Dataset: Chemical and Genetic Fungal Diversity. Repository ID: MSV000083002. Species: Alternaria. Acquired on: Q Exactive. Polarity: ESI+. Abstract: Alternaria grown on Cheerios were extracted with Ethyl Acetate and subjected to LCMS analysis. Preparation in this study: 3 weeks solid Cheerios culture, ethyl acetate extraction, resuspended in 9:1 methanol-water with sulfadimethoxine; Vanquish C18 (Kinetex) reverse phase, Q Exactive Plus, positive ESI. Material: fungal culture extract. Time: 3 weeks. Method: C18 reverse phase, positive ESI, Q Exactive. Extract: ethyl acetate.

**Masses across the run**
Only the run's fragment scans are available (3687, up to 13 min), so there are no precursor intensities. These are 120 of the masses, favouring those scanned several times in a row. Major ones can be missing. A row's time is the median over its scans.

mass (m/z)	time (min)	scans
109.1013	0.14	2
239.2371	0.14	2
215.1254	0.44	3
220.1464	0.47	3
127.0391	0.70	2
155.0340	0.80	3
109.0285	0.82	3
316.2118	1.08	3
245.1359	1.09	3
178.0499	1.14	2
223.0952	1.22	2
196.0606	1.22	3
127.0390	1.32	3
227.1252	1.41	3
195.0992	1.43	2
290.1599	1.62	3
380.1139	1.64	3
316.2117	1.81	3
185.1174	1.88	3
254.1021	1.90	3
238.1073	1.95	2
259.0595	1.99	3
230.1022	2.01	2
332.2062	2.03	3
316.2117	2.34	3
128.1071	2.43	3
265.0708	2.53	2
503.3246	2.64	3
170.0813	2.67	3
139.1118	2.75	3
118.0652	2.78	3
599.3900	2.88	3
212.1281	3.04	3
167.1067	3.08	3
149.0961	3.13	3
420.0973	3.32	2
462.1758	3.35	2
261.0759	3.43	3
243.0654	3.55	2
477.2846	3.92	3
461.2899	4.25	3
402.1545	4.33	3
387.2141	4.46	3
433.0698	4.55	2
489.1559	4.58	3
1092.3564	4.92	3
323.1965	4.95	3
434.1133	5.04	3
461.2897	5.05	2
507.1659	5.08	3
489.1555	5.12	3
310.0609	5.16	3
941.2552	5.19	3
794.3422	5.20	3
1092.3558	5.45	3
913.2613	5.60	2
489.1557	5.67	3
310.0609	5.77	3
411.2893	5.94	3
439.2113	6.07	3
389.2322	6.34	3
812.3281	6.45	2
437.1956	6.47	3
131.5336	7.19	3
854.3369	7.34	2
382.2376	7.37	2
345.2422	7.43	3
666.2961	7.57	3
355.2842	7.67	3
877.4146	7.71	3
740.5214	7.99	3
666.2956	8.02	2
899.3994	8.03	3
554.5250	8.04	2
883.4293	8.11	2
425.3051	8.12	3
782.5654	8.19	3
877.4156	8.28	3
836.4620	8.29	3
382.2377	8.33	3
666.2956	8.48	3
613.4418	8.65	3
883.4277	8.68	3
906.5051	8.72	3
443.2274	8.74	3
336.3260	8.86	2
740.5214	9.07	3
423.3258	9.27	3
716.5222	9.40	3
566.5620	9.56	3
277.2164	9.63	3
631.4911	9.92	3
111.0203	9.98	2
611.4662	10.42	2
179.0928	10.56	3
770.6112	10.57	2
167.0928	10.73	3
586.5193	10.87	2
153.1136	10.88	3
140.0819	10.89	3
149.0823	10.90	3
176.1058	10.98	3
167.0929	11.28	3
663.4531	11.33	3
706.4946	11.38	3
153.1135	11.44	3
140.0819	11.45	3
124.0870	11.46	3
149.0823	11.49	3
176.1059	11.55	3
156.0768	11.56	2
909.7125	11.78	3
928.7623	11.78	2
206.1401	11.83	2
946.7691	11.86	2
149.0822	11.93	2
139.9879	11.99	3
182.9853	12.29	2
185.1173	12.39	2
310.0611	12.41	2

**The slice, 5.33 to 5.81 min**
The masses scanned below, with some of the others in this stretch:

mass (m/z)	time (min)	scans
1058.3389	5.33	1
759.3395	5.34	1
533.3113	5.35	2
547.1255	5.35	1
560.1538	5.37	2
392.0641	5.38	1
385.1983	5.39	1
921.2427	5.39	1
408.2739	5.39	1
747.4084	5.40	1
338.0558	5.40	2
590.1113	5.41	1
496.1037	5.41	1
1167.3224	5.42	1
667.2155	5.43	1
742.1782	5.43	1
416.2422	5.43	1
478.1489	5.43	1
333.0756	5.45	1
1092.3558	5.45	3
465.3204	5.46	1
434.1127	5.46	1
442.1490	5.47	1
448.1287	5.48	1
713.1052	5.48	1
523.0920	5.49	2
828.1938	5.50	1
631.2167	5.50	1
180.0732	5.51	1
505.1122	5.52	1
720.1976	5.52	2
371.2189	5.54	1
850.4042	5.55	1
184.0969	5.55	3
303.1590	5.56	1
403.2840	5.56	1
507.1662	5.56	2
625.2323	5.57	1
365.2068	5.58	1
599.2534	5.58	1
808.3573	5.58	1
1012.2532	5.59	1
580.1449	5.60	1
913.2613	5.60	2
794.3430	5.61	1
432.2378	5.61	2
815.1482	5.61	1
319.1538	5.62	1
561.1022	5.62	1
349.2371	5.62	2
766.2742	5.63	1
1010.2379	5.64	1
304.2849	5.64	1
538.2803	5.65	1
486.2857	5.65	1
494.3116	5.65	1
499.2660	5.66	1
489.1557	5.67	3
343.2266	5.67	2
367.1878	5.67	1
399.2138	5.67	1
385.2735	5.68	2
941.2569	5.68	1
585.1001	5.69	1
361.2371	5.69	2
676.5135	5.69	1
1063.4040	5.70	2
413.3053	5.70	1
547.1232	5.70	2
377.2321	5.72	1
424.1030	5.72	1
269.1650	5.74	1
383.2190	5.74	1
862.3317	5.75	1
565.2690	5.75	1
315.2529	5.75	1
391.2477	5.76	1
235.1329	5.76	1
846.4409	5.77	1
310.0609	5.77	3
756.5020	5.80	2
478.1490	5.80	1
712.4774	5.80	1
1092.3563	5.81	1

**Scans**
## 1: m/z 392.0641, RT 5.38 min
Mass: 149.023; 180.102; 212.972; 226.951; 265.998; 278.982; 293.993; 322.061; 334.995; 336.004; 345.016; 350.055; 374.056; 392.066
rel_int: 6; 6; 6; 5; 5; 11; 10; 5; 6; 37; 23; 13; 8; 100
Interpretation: Not annotated.

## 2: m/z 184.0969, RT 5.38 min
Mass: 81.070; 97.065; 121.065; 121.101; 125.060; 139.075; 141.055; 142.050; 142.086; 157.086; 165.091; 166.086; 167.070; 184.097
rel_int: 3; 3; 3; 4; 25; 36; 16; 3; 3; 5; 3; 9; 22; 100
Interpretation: C9H14NO3+; most likely C9H13NO3 as [M+H]+. No structure assigned. Confidence 0.91.
Possible structures for C9H13NO3 [M+H]+ (probability):
3-Aipta, CC(=O)C1=C(O)C(C(C)C)NC1=O 15%
other 85%
Peak formulas, by exact mass:
184.097: precursor
167.070: C9H11O3+
166.086: C9H12NO2+
157.086: C8H13O3+
142.086: C7H12NO2+
142.050: C6H8NO3+
141.055: C7H9O3+
139.075: C8H11O2+
125.060: C7H9O2+
121.065: C8H9O+
97.065: C6H9O+
81.070: C6H9+

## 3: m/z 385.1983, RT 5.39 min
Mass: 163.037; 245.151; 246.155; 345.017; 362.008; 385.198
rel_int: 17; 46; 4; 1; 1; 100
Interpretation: C21H30NaO5+; most likely C21H30O5 as [M+Na]+. No structure assigned. Confidence 0.72.
Possible structures for C21H30O5 [M+Na]+ (probability):
Talarolutin A, CC1CC(=O)C2=C(O1)OC1(C)CCC3C(C)(C)C(O)CC(=O)C3(C)C1C2 6%
CC1CC(=O)C2=C(O1)OC1(C)CCC3(O)C(C)(C)CCC(=O)C3(C)C1C2 4%
other 90%
Peak formulas, by exact mass:
385.198: precursor
245.151: C14H22NaO2+
163.037: C7H8NaO3+

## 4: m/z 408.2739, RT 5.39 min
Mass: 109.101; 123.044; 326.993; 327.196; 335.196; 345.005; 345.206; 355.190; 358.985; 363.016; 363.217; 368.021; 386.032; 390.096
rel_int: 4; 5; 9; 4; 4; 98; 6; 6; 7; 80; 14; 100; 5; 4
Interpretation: Composition C23H38NO5+; not identified further. This scan alone may not settle the call. Much of the strong signal is not assigned to this ion.

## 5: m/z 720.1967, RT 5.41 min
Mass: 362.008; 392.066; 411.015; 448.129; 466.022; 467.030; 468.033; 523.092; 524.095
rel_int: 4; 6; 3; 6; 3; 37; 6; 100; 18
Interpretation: Unknown.

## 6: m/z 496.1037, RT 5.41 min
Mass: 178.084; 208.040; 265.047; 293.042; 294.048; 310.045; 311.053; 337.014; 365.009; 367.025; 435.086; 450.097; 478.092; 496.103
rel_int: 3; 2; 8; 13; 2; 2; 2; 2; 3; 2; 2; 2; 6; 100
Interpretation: Precursor loses H2O to 478.092. Formula candidates: C23H23NNaO8S+, score 0.74. If right, neutral C23H23NO8S, [M+Na]+. If C23H23NNaO8S+: peaks explained: 478.092 C23H21NNaO7S+, 450.097 C22H21NNaO6S+, 435.086 C22H20NaO6S+, 367.025 C17H12NaO6S+, 365.009 C17H10NaO6S+, 337.014 C16H10NaO5S+, 265.047 C14H10NaO4+, 178.084 C8H13NNaO2+.

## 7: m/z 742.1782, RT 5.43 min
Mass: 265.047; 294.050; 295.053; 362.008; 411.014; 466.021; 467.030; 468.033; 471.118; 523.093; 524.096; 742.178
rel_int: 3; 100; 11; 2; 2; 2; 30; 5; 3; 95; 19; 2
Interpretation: Formula candidates: C22H42NNaO23P+, score 0.17.

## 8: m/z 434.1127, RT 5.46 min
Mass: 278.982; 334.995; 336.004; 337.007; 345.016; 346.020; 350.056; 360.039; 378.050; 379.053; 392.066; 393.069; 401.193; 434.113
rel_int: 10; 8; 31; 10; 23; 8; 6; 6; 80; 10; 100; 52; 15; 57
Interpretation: Precursor loses C3H6 to 392.066, C4H8 to 378.050.

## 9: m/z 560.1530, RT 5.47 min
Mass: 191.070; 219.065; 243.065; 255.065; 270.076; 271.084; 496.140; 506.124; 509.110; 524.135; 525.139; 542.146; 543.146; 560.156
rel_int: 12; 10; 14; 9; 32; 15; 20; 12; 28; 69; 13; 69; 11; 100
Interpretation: Tentatively COc1cc(O)c2c(c1)C1=CC3=Nc4cc(C)c(-c5cc(OC)cc(O)c5C(=O)O)cc4OC3(O)CC1(C)OC2=O or a related isomer (C30H25NO10, [M+H]+). Confidence 0.51. Class: Benzoxazines.
Possible structures for C30H25NO10 [M+H]+ (probability):
COc1cc(O)c2c(c1)C1=CC3=Nc4cc(C)c(-c5cc(OC)cc(O)c5C(=O)O)cc4OC3(O)CC1(C)OC2=O 41%
other 59%
Peak formulas, by exact mass:
560.156: precursor
542.146: C30H24NO9+
524.135: C30H22NO8+
509.110: C29H19NO8+•
506.124: C30H20NO7+
496.140: C29H22NO7+
271.084: C15H13NO4+•
270.076: C15H12NO4+
255.065: C15H11O4+
243.065: C14H11O4+
219.065: C12H11O4+
191.070: C11H11O3+

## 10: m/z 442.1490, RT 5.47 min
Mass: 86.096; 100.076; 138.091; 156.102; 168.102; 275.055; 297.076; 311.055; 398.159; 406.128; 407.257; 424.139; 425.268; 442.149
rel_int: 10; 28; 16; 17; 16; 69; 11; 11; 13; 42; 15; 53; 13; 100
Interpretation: Best ion formula, uncertain: C23H24NO8+. Confidence 0.53.
Peak formulas, by exact mass:
442.149: precursor
424.139: C23H22NO7+
406.128: C23H20NO6+
398.159: C22H24NO6+
311.055: C17H11O6+
297.076: C17H13O5+
275.055: C14H11O6+
168.102: C9H14NO2+
156.102: C8H14NO2+
138.091: C8H12NO+
100.076: C5H10NO+
86.096: C5H12N+

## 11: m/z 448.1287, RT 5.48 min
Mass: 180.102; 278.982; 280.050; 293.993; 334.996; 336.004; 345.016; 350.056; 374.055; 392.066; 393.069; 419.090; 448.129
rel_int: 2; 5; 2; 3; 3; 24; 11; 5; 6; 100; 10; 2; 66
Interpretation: Likely metal adduct ion. Confidence 0.50.

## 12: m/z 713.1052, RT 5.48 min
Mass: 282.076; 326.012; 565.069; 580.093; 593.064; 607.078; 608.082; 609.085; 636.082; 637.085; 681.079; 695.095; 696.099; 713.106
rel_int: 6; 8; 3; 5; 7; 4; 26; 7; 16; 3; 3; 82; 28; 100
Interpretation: Best formula C28H18F2N8O13 as [M+H]+; not identified further.
Peak formulas, by exact mass:
713.106: precursor
695.095: C28H17F2N8O12+
681.079: C27H15F2N8O12+
607.078: C25H13F2N8O9+
593.064: C23H13N8O12+
580.093: C26H16F2N5O9+

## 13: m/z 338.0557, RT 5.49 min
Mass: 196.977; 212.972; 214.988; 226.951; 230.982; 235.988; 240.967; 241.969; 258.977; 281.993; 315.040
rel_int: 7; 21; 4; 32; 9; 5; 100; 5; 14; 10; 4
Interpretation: Likely inorganic or metal-containing ion. Confidence 0.80.

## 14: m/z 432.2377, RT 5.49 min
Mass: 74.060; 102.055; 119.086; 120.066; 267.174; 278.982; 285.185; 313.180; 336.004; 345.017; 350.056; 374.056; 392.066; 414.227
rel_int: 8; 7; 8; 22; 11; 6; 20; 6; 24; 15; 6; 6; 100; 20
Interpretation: C24H34NO6+; most likely C24H33NO6 as [M+H]+. No structure assigned. Much of the strong signal is not assigned to this ion.

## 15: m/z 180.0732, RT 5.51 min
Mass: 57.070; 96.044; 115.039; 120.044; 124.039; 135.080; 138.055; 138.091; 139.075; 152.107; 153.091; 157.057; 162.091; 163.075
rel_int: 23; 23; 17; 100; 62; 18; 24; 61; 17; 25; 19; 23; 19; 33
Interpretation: Fragments with one fitting formula: 96.044 C5H6NO+, 57.070 C4H9+.

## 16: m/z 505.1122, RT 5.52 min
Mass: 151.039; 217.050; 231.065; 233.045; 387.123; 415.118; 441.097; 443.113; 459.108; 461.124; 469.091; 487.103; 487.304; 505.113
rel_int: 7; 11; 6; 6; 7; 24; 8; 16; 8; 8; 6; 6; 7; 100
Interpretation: C27H21O10+; most likely C27H20O10 as [M+H]+. No structure assigned. Confidence 0.90.
Peak formulas, by exact mass:
505.113: precursor
487.103: C27H19O9+
469.091: C27H17O8+
461.124: C26H21O8+
459.108: C26H19O8+
443.113: C26H19O7+
441.097: C26H17O7+
415.118: C25H19O6+
387.123: C24H19O5+
233.045: C12H9O5+
231.065: C13H11O4+
217.050: C12H9O4+
151.039: C8H7O3+

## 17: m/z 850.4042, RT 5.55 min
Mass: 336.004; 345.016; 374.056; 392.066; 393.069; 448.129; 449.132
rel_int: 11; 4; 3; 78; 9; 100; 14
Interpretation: Best ion formula, uncertain: C46H60NO14+. Another ion of the same compound would help confirm this.

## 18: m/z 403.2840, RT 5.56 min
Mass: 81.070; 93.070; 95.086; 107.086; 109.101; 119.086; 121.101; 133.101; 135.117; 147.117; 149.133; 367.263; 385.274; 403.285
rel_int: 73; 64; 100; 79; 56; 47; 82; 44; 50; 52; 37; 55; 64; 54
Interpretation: [M+H]+ of C25H38O4; best candidate, uncertain: terpestacin, CC1=CCC2(C)C(=O)C(O)=C(C(C)CO)C2CC=C(C)C(O)CCC(C)=CCC1. Confidence 0.51.
Possible structures for C25H38O4 [M+H]+ (probability):
terpestacin, CC1=CCC2(C)C(=O)C(O)=C(C(C)CO)C2CC=C(C)C(O)CCC(C)=CCC1 51%
other 49%
Peak formulas, by exact mass:
403.285: precursor
385.274: C25H37O3+
367.263: C25H35O2+
149.133: C11H17+
147.117: C11H15+
135.117: C10H15+
133.101: C10H13+
121.101: C9H13+
119.086: C9H11+
109.101: C8H13+
107.086: C8H11+
95.086: C7H11+
93.070: C7H9+
81.070: C6H9+

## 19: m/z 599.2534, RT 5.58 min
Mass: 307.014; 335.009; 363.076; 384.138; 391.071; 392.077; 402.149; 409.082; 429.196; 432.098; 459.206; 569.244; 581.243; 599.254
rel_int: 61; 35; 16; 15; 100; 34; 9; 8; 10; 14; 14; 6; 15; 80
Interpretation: Precursor loses H2O to 581.243. Formula candidates: C30H39N4O7S+, score 0.25.

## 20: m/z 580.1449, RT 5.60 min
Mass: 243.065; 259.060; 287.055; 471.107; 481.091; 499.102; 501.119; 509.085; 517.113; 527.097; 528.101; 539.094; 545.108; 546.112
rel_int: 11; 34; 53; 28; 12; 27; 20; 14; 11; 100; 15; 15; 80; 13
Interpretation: C29H26NO12+; most likely C29H22O12 as [M+NH4]+. No structure assigned. Confidence 0.99.
Peak formulas, by exact mass:
545.108: C29H21O11+
527.097: C29H19O10+
517.113: C28H21O10+
509.085: C29H17O9+
501.119: C28H21O9+
499.102: C28H19O9+
481.091: C28H17O8+
471.107: C27H19O8+
287.055: C15H11O6+
259.060: C14H11O5+
243.065: C14H11O4+

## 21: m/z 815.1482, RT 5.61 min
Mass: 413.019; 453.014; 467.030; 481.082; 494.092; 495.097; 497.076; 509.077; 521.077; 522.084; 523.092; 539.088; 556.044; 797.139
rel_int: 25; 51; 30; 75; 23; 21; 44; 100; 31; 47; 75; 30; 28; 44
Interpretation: Precursor loses H2O to 797.139.

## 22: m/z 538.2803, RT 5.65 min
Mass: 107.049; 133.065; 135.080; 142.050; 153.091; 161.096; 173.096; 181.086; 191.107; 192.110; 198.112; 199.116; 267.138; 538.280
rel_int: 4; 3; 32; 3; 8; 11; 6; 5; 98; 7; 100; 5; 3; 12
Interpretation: Formula candidates: C31H40NO7+, score 0.80. If C31H40NO7+: fragments: 198.112 C10H16NO3+, 191.107 C12H15O2+, 181.086 C10H13O3+, 173.096 C12H13O+, 161.096 C11H13O+, 153.091 C9H13O2+, 135.080 C9H11O+, 107.049 C7H7O+.

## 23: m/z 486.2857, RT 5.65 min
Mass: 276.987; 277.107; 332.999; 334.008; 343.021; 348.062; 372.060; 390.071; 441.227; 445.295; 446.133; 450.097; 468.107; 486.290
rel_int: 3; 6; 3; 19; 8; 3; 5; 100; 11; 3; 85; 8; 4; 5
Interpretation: Best ion formula, uncertain: C28H40NO6+. This scan alone may not settle the call. Much of the strong signal is not assigned to this ion.

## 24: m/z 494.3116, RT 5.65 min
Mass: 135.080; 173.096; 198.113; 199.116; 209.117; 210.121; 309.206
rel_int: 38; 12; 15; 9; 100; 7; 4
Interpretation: [M+NH4]+ of C27H40O7, probably CCCCOCCOCC(O)COc1ccc(C(C)(C)c2ccc(OCC(O)CO)cc2)cc1. Confidence 0.77. Class: Benzene and substituted derivatives.
Possible structures for C27H40O7 [M+NH4]+ (probability):
CCCCOCCOCC(O)COc1ccc(C(C)(C)c2ccc(OCC(O)CO)cc2)cc1 77%
other 23%
Peak formulas, by exact mass:
309.206: C18H29O4+
209.117: C12H17O3+ from *C(C)(C)c1ccc(OCC(O)CO)cc1
198.113: C10H16NO3+
173.096: C12H13O+
135.080: C9H11O+

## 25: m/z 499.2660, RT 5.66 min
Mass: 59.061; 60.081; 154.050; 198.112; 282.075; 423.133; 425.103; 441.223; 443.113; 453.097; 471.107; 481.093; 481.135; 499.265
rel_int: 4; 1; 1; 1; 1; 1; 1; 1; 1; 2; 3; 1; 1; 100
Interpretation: Elutes with scan 24, and the two masses fit one molecule, C27H40O7, as [M+NH4]+ there and [M+Na]+ here. So this ion is probably C27H40NaO7+.

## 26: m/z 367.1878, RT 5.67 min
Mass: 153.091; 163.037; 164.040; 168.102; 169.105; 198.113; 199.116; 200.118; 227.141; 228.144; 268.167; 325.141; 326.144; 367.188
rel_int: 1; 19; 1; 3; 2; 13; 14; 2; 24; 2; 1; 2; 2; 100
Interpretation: Best ion formula, uncertain: C21H28NaO4+. Confidence 0.51.
Peak formulas, by exact mass:
367.188: precursor
325.141: C18H22NaO4+
227.141: C14H20NaO+
163.037: C7H8NaO3+

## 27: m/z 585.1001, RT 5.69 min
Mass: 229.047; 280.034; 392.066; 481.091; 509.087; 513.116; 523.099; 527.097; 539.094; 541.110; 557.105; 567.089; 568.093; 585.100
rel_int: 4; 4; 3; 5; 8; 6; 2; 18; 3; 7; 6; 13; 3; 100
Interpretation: C29H22NaO12+; most likely C29H22O12 as [M+Na]+. No structure assigned. Confidence 0.94.
Peak formulas, by exact mass:
585.100: precursor
567.089: C29H20NaO11+
557.105: C28H22NaO11+
541.110: C28H22NaO10+
539.094: C28H20NaO10+
527.097: C29H19O10+
523.099: C28H20NaO9+
513.116: C27H22NaO9+
509.087: C29H17O9+
392.066: C23H13NaO5+•
280.034: C14H9NaO5+•
229.047: C11H10NaO4+

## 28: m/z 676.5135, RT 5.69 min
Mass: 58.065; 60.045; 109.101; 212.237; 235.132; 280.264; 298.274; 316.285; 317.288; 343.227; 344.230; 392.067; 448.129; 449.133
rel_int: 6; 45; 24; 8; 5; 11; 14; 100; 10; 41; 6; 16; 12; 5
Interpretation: Fragments with one fitting formula: 109.101 C8H13+, 60.045 C2H6NO+, 58.065 C3H8N+. Formula candidates: C40H70NO7+, score 0.31.

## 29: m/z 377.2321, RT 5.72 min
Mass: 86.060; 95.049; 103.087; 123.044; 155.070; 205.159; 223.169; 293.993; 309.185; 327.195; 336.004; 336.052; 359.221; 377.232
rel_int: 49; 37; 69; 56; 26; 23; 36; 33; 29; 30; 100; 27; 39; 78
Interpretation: C22H33O5+; most likely C22H32O5 as [M+H]+. No structure assigned. Confidence 0.80.
Peak formulas, by exact mass:
377.232: precursor
359.221: C22H31O4+
327.195: C21H27O3+
309.185: C21H25O2+
223.169: C14H23O2+
205.159: C14H21O+
155.070: C8H11O3+
123.044: C7H7O2+
95.049: C6H7O+

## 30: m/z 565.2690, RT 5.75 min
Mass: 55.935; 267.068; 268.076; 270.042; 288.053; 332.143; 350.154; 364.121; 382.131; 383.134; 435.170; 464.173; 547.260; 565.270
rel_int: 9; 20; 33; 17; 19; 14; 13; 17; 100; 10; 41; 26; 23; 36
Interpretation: Precursor loses H2O to 547.260. Formula candidates: C35H37N2O5+, score 0.66; C27H41N4O7S+, score 0.10. If right, neutral C35H36N2O5, [M+H]+. If C35H37N2O5+: fragments: 547.260 C35H35N2O4+, 435.170 C28H23N2O3+, 350.154 C25H20NO+, 332.143 C25H18N+, 268.076 C19H10NO+.

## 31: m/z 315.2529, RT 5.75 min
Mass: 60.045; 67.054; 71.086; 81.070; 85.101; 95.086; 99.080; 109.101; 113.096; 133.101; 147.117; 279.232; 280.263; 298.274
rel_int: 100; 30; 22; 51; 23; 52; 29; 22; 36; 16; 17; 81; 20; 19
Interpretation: Composition C18H35O4+; not identified further. Confidence 1.00.
Peak formulas, by exact mass:
279.232: C18H31O2+
147.117: C11H15+
133.101: C10H13+
113.096: C7H13O+
109.101: C8H13+
99.080: C6H11O+
95.086: C7H11+
85.101: C6H13+
81.070: C6H9+
71.086: C5H11+
67.054: C5H7+

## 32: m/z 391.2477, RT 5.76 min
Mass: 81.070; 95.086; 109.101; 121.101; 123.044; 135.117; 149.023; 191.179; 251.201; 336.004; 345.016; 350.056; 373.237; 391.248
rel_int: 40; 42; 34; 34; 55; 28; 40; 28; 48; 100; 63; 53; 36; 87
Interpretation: C23H35O5+; most likely C23H34O5 as [M+H]+. No structure assigned. Confidence 0.77.
Peak formulas, by exact mass:
391.248: precursor
373.237: C23H33O4+
251.201: C16H27O2+
191.179: C14H23+
149.023: C8H5O3+
135.117: C10H15+
123.044: C7H7O2+
121.101: C9H13+
109.101: C8H13+
95.086: C7H11+
81.070: C6H9+

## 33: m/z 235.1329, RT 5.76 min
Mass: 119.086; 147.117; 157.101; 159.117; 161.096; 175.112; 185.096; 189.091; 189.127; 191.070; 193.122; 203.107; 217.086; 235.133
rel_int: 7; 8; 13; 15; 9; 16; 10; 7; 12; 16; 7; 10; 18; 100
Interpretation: C14H19O3+; most likely C14H18O3 as [M+H]+. No structure assigned. Confidence 0.89.
Possible structures for C14H18O3 [M+H]+ (probability):
Phomenin B, CC=C(C)C=C(C)c1cc(OC)c(C)c(=O)o1 28%
CC=C(C)C=C(C)c1oc(=O)cc(OC)c1C 14%
CCC=C(C)C=Cc1cc(OC)c(C)c(=O)o1 4%
other 54%
Peak formulas, by exact mass:
235.133: precursor
203.107: C13H15O2+
193.122: C12H17O2+
191.070: C11H11O3+
189.127: C13H17O+
189.091: C12H13O2+
185.096: C13H13O+
175.112: C12H15O+
161.096: C11H13O+
159.117: C12H15+
157.101: C12H13+
147.117: C11H15+
119.086: C9H11+

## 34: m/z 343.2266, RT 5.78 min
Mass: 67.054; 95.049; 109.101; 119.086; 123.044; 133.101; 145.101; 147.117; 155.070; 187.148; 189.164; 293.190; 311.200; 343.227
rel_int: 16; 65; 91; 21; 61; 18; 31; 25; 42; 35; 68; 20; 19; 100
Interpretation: Composition C22H31O3+; not identified further. Confidence 1.00.
Peak formulas, by exact mass:
343.227: precursor
311.200: C21H27O2+
293.190: C21H25O+
189.164: C14H21+
187.148: C14H19+
155.070: C8H11O3+
147.117: C11H15+
145.101: C11H13+
133.101: C10H13+
123.044: C7H7O2+
119.086: C9H11+
109.101: C8H13+
95.049: C6H7O+
67.054: C5H7+

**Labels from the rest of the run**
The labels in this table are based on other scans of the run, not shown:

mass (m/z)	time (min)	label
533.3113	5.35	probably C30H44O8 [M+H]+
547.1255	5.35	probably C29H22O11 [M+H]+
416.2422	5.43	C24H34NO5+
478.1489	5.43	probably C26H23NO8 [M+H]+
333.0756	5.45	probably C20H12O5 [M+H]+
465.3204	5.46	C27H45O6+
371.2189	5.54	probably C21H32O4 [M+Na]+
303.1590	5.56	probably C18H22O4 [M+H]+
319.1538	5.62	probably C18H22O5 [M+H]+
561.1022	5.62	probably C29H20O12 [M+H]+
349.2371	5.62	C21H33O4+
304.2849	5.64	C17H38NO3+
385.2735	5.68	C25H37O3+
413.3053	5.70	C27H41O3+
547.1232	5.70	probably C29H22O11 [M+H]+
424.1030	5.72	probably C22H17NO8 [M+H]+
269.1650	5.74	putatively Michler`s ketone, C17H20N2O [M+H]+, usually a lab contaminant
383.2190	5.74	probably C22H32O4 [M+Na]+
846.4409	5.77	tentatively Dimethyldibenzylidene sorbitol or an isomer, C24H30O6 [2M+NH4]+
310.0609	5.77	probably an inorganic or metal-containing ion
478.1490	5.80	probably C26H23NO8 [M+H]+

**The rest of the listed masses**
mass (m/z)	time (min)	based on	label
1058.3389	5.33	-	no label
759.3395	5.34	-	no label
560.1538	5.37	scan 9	tentatively COc1cc(O)c2c(c1)C1=CC3=Nc4cc(C)c(-c5cc(OC)cc(O)c5C(=O)O)cc4OC3(O)CC1(C)OC2=O or an isomer, C30H25NO10 [M+H]+
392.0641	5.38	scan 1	no label
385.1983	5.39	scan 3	probably C21H30O5 [M+Na]+
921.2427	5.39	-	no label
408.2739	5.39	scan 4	probably C23H38NO5+ (the spectrum may be mixed)
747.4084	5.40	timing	probably [2M+Na]+ of the molecule that gives 385.1983 (C21H30O5)
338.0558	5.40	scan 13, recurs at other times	probably an inorganic or metal-containing ion (perhaps background, or a peak's tail)
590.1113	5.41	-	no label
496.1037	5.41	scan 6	no label
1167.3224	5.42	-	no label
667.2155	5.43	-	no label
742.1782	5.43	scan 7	no label
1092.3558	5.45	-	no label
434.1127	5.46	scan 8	no label
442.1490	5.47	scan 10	tentatively C23H24NO8+
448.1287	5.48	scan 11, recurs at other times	probably a metal adduct ion (perhaps background, or a peak's tail)
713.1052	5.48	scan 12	probably C28H18F2N8O13 [M+H]+
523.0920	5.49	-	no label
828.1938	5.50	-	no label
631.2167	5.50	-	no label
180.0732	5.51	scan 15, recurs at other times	no label (perhaps background, or a peak's tail)
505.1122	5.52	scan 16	probably C27H20O10 [M+H]+
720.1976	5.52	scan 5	no label
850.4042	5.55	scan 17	tentatively C46H60NO14+
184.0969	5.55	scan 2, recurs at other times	probably C9H13NO3 [M+H]+ (perhaps background, or a peak's tail)
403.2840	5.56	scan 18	tentatively terpestacin, C25H38O4 [M+H]+
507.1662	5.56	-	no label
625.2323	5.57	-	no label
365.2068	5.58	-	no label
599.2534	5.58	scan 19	no label
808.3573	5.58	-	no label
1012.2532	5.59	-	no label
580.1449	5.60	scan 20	probably C29H22O12 [M+NH4]+
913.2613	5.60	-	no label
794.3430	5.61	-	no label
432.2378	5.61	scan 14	probably C24H33NO6 [M+H]+ (the spectrum may be mixed)
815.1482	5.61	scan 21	no label
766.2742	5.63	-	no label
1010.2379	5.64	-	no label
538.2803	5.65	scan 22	no label
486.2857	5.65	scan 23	tentatively C28H40NO6+ (the spectrum may be mixed)
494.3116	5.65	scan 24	likely CCCCOCCOCC(O)COc1ccc(C(C)(C)c2ccc(OCC(O)CO)cc2)cc1, C27H40O7 [M+NH4]+, usually a lab contaminant
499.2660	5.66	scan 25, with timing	probably [M+Na]+ of the molecule that gives 494.3116 (C27H40O7), usually a lab contaminant
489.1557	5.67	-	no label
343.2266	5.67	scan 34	C22H31O3+
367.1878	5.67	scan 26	tentatively C21H28NaO4+
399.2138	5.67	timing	probably [M+Na]+ of the molecule that gives 377.2321 (C22H32O5)
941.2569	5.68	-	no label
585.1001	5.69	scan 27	probably C29H22O12 [M+Na]+
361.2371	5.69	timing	probably [M+H]+ of the molecule that gives 383.2190 (C22H32O4)
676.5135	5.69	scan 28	no label
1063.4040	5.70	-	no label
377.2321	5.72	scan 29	probably C22H32O5 [M+H]+
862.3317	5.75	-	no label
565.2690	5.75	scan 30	no label
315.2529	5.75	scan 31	C18H35O4+
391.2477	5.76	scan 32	probably C23H34O5 [M+H]+
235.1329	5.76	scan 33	probably C14H18O3 [M+H]+
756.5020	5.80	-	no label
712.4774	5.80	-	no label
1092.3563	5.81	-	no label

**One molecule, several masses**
- At 5.39 min, 2 masses probably come from one molecule, C21H30O5: 385.1983 [M+Na]+ and 747.4084 [2M+Na]+.
- At 5.65 min, 2 masses probably come from one molecule, likely CCCCOCCOCC(O)COc1ccc(C(C)(C)c2ccc(OCC(O)CO)cc2)cc1 (C27H40O7), usually a lab contaminant: 494.3116 [M+NH4]+ and 499.2660 [M+Na]+.
- At 5.72 min, 2 masses probably come from one molecule, C22H32O5: 377.2321 [M+H]+ and 399.2138 [M+Na]+.
- At 5.74 min, 2 masses probably come from one molecule, C22H32O4: 383.2190 [M+Na]+ and 361.2371 [M+H]+.